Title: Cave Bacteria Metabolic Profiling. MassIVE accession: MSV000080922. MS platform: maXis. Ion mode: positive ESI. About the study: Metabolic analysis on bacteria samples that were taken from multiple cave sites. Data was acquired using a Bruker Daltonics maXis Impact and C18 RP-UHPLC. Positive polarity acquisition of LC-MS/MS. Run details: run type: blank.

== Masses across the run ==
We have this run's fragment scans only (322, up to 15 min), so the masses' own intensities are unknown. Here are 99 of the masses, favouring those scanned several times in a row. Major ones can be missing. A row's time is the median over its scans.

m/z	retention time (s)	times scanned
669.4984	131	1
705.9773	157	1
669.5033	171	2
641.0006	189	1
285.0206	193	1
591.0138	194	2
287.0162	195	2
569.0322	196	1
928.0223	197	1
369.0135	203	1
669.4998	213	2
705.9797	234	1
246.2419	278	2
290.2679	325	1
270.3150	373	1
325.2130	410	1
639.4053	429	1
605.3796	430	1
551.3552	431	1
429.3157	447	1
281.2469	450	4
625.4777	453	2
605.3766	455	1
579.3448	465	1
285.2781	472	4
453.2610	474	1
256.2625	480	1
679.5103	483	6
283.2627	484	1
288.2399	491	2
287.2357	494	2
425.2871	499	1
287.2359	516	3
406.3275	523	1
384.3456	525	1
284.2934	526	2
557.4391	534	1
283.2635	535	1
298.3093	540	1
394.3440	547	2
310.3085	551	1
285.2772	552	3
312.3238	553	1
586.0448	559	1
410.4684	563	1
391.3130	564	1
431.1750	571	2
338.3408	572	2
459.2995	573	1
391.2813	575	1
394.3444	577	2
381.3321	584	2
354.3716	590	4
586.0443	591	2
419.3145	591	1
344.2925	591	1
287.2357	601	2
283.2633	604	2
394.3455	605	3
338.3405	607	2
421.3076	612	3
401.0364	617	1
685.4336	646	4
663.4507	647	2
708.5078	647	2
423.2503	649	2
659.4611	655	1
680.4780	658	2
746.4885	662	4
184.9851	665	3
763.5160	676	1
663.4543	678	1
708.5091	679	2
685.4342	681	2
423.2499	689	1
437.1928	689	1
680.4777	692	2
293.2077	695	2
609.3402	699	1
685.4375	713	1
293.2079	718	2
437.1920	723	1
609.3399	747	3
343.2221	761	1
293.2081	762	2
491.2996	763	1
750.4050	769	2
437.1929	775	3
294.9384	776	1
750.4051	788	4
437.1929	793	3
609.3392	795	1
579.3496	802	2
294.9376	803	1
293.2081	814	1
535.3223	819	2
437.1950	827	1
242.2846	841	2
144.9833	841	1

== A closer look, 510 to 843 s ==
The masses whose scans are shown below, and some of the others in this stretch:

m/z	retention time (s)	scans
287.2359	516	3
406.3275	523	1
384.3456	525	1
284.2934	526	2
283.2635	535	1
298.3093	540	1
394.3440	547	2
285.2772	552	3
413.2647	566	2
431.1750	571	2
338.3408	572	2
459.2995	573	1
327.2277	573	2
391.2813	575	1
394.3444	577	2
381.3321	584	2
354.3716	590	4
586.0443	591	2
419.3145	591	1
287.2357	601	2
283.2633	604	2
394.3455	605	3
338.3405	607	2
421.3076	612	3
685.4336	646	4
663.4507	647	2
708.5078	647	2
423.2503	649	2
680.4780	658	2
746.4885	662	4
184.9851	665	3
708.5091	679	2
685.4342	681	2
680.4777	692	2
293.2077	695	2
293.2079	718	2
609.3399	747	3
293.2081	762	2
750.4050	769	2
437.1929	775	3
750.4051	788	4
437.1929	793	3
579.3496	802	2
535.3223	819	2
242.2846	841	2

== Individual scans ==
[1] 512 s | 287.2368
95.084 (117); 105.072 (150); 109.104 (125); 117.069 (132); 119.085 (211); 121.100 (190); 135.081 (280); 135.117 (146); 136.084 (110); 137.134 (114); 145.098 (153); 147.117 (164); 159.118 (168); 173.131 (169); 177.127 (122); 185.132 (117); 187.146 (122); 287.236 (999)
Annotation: The ion is C20H31O+. Confidence 0.99.
Annotated peaks:
- 95.084 C7H11+
- 117.069 C9H9+
- 119.085 C9H11+
- 121.100 C9H13+
- 135.081 C9H11O+
- 135.117 C10H15+
- 137.134 C10H17+
- 147.117 C11H15+
- 159.118 C12H15+
- 173.131 C13H17+
- 177.127 C12H17O+
- 185.132 C14H17+
- 187.146 C14H19+
- 287.236 C20H31O+ precursor

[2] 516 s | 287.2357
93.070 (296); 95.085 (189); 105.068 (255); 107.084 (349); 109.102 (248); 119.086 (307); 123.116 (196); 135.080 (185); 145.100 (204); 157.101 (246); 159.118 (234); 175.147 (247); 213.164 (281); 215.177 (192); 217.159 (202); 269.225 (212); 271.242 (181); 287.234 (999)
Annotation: The ion is C20H31O+. Confidence 1.00.
Annotated peaks:
- 93.070 C7H9+
- 95.085 C7H11+
- 105.068 C8H9+
- 109.102 C8H13+
- 119.086 C9H11+
- 123.116 C9H15+
- 135.080 C9H11O+
- 145.100 C11H13+
- 157.101 C12H13+
- 159.118 C12H15+
- 175.147 C13H19+
- 213.164 C16H21+
- 215.177 C16H23+
- 217.159 C15H21O+
- 269.225 C20H29+
- 287.234 C20H31O+ precursor

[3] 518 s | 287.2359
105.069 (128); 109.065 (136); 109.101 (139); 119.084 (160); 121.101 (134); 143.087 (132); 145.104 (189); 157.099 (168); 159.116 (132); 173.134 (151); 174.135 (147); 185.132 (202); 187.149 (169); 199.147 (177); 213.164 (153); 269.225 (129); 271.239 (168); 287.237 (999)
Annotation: The ion is C20H31O+. Confidence 0.99.
Annotated peaks:
- 105.069 C8H9+
- 109.065 C7H9O+
- 109.101 C8H13+
- 119.084 C9H11+
- 121.101 C9H13+
- 143.087 C11H11+
- 159.116 C12H15+
- 173.134 C13H17+
- 185.132 C14H17+
- 187.149 C14H19+
- 199.147 C15H19+
- 213.164 C16H21+
- 269.225 C20H29+
- 287.237 C20H31O+ precursor

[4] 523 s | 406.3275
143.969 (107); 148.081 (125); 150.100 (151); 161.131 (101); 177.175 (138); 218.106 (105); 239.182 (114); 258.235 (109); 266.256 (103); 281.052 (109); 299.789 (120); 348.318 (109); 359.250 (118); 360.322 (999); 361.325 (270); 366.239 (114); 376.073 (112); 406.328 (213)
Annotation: Best ion formula, uncertain: C25H44NO3+. This scan alone may not settle the call. Some main peaks are unassigned, so the spectrum may be mixed.

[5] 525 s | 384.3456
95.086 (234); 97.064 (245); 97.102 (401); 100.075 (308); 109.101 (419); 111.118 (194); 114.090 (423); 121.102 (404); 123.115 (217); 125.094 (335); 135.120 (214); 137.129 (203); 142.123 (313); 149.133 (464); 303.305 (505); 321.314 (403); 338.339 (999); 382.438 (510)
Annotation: Ion C23H46NO3+, likely [M+H]+ of C23H45NO3; structure open. Confidence 0.82.
Annotated peaks:
- 95.086 C7H11+
- 97.064 C6H9O+
- 97.102 C7H13+
- 100.075 C5H10NO+
- 109.101 C8H13+
- 111.118 C8H15+
- 114.090 C6H12NO+
- 121.102 C9H13+
- 123.115 C9H15+
- 142.123 C8H16NO+
- 149.133 C11H17+
- 303.305 C22H39+
- 321.314 C22H41O+
- 338.339 C22H44NO+
Structure candidates for C23H45NO3 [M+H]+, most likely first:
- 23-amino-23-oxotricosanoic acid, NC(=O)CCCCCCCCCCCCCCCCCCCCCC(=O)O 0.21
- not listed 0.79

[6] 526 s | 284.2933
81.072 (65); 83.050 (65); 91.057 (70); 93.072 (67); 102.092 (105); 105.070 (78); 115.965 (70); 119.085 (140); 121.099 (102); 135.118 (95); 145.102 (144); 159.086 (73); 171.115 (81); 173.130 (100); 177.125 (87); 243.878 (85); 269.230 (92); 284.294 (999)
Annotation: Best ion formula, uncertain: C18H38NO+. This scan alone may not settle the call.

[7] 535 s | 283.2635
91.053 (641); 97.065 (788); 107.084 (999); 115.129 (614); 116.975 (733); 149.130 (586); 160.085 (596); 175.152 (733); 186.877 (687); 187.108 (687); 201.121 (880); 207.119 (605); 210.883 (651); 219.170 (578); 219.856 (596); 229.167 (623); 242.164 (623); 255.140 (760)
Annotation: Best ion formula, uncertain: C18H35O2+. Some main peaks are unassigned, so the spectrum may be mixed.

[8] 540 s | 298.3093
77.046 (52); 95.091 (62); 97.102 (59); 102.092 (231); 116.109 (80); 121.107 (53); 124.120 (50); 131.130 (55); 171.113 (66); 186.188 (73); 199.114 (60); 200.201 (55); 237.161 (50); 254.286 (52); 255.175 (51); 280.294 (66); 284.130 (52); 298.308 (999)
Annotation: Best ion formula, uncertain: C19H40NO+.

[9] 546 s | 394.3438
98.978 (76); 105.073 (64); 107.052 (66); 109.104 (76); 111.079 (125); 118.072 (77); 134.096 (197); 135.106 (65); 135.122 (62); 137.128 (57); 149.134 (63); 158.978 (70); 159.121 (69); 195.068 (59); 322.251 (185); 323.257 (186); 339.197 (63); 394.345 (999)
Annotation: Best ion formula, uncertain: C28H44N+. This scan alone may not settle the call.

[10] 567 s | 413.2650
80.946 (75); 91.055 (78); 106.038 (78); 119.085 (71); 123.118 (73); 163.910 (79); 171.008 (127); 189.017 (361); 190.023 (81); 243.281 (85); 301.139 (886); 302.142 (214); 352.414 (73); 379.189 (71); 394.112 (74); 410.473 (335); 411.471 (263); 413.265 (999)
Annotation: Ion C24H38NaO4+, likely [M+Na]+ of C24H38O4; structure open. Confidence 0.90. Likely class: Benzene and substituted derivatives.
Annotated peaks:
- 91.055 C7H7+
- 123.118 C9H15+
- 301.139 C16H22NaO4+
- 413.265 C24H38NaO4+ precursor

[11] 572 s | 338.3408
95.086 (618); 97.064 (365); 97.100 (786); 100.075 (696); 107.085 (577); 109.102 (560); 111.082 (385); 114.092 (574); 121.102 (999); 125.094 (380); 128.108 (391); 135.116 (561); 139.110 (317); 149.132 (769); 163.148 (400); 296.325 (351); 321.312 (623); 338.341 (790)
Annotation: Ion C22H44NO+, likely [M+H]+ of C22H43NO; structure open. Confidence 0.96.
Annotated peaks:
- 95.086 C7H11+
- 97.064 C6H9O+
- 97.100 C7H13+
- 100.075 C5H10NO+
- 107.085 C8H11+
- 109.102 C8H13+
- 111.082 C7H11O+
- 114.092 C6H12NO+
- 121.102 C9H13+
- 128.108 C7H14NO+
- 135.116 C10H15+
- 139.110 C9H15O+
- 149.132 C11H17+
- 163.148 C12H19+
- 321.312 C22H41O+
- 338.341 C22H44NO+ precursor

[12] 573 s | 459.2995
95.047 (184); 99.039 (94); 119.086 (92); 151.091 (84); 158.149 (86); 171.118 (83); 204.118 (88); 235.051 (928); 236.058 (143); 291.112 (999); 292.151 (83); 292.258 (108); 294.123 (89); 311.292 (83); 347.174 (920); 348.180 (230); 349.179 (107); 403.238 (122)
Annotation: [M+Na]+ of C28H40N2O2; best candidate, uncertain: Bialamicol, C=CCc1cc(-c2cc(CC=C)c(O)c(CN(CC)CC)c2)cc(CN(CC)CC)c1O. Confidence 0.58.
Annotated peaks:
- 119.086 C9H11+
- 171.118 C13H15+
- 291.112 C16H16N2NaO2+
- 347.174 C20H24N2NaO2+
- 403.238 C24H32N2NaO2+
Structure candidates for C28H40N2O2 [M+Na]+, most likely first:
- Bialamicol, C=CCc1cc(-c2cc(CC=C)c(O)c(CN(CC)CC)c2)cc(CN(CC)CC)c1O 0.58
- not listed 0.42

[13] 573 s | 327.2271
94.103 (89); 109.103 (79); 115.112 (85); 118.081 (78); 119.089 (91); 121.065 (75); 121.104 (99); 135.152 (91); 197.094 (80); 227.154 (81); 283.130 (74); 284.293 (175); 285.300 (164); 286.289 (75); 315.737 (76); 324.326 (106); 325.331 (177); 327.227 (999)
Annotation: Best ion formula, uncertain: C20H32NaO2+. This ion alone may not settle the call.

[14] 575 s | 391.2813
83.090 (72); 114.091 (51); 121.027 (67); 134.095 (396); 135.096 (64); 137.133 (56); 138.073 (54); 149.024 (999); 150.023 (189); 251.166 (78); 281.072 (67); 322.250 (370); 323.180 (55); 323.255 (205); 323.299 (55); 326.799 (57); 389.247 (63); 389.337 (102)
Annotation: Ion C24H39O4+, likely [M+H]+ of C24H38O4; structure open. Confidence 0.83. Likely class: Benzene and substituted derivatives. This scan alone may not settle the call.
Annotated peaks:
- 121.027 C7H5O2+
- 137.133 C10H17+
- 149.024 C8H5O3+
- 251.166 C15H23O3+
- 323.255 C20H35O3+

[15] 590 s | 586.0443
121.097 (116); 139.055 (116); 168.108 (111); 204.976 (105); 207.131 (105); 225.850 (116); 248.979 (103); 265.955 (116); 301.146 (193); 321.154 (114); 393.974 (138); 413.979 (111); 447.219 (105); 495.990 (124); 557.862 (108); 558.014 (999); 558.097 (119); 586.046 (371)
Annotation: Ranked ion formulas (unconfirmed): C15H23N3NaO16P2+ 0.77. Top candidate: [M+Na]+ of C15H23N3O16P2. Under C15H23N3NaO16P2+: assigned ions: 558.014 C13H19N3NaO16P2+, 121.097 C4H13N2O2+. Precursor loses C2H4 to 558.014.

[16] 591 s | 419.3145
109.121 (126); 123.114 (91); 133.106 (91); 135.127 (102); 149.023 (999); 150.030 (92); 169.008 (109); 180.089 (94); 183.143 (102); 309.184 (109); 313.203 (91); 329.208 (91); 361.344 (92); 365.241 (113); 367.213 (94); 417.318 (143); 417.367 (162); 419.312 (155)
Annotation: Best ion formula, uncertain: C26H43O4+. Confidence 0.59.
Annotated peaks:
- 149.023 C8H5O3+
- 419.312 C26H43O4+ precursor

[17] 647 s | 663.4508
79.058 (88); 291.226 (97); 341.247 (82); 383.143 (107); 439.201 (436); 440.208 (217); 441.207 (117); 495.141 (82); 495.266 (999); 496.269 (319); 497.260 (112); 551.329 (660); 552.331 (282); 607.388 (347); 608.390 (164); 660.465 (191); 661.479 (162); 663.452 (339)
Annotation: Formula C42H63O4P, ion [M+H]+. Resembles Tris(2,4-di-tert-butylphenyl)phosphate (CC(C)(C)c1ccc(OP(=O)(Oc2ccc(C(C)(C)C)cc2C(C)(C)C)Oc2ccc(C(C)(C)C)cc2C(C)(C)C)c(C(C)(C)C)c1) but not peak for peak; possibly an isomer.
Annotated peaks:
- 383.143 C22H24O4P+
- 439.201 C26H32O4P+
- 495.266 C30H40O4P+
- 551.329 C34H48O4P+
- 607.388 C38H56O4P+
- 663.452 C42H64O4P+ precursor

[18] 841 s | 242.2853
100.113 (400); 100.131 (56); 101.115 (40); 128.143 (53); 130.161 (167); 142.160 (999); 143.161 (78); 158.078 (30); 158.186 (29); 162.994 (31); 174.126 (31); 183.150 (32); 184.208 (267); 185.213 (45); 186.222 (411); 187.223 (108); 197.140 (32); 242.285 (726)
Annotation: C16H36N, seen as [M]+; assigned to Tetrabutylammonium, CCCC[N+](CCCC)(CCCC)CCCC. Confidence 0.94.
Annotated peaks:
- 100.113 C6H14N+
- 128.143 C8H18N+
- 142.160 C9H20N+
- 184.208 C12H26N+
- 186.222 C12H28N+
- 242.285 C16H36N+ precursor
Structure candidates for C16H36N [M]+, most likely first:
- Tetrabutylammonium, CCCC[N+](CCCC)(CCCC)CCCC 0.94
- not listed 0.06

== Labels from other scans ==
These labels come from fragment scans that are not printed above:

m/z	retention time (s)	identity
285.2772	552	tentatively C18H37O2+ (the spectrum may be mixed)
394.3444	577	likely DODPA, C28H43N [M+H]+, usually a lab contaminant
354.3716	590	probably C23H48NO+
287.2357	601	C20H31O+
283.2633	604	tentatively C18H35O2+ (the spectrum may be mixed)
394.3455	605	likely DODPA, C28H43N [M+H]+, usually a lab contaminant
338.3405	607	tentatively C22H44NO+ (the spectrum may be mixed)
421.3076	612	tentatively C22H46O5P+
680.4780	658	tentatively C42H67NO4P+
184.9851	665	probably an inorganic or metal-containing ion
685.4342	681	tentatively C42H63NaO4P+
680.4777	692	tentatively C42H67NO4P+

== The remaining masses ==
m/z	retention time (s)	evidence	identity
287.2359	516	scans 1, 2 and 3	C20H31O+
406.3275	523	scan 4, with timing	tentatively C25H44NO3+ (the spectrum may be mixed), though it may just be [M+Na]+ of the molecule that gives 384.3456 (C23H45NO3)
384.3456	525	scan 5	probably C23H45NO3 [M+H]+
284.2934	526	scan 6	tentatively C18H38NO+
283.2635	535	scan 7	tentatively C18H35O2+ (the spectrum may be mixed)
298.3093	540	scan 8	tentatively C19H40NO+
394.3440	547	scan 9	tentatively C28H44N+
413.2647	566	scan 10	probably C24H38O4 [M+Na]+
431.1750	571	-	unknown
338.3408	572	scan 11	probably C22H43NO [M+H]+
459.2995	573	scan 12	tentatively Bialamicol, C28H40N2O2 [M+Na]+
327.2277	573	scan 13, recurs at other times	tentatively C20H32NaO2+ (perhaps background, or a peak's tail)
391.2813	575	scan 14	probably C24H38O4 [M+H]+
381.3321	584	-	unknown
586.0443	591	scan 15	unknown
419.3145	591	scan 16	tentatively C26H43O4+
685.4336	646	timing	probably [M+Na]+ of the molecule that gives 663.4507 (tentatively Tris(2,4-di-tert-butylphenyl)phosphate or an isomer), usually a lab contaminant
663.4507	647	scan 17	tentatively Tris(2,4-di-tert-butylphenyl)phosphate or an isomer, C42H63O4P [M+H]+, usually a lab contaminant
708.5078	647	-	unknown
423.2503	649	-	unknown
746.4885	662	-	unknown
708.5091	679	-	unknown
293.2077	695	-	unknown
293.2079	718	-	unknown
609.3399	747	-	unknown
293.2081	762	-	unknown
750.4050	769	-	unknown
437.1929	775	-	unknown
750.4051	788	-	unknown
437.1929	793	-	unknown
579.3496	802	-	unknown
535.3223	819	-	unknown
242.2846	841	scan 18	Tetrabutylammonium, C16H36N [M]+, usually a lab contaminant

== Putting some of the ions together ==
- At 647 s, 2 masses probably come from one molecule, tentatively Tris(2,4-di-tert-butylphenyl)phosphate or an isomer (C42H63O4P), usually a lab contaminant: 663.4507 [M+H]+ and 685.4336 [M+Na]+.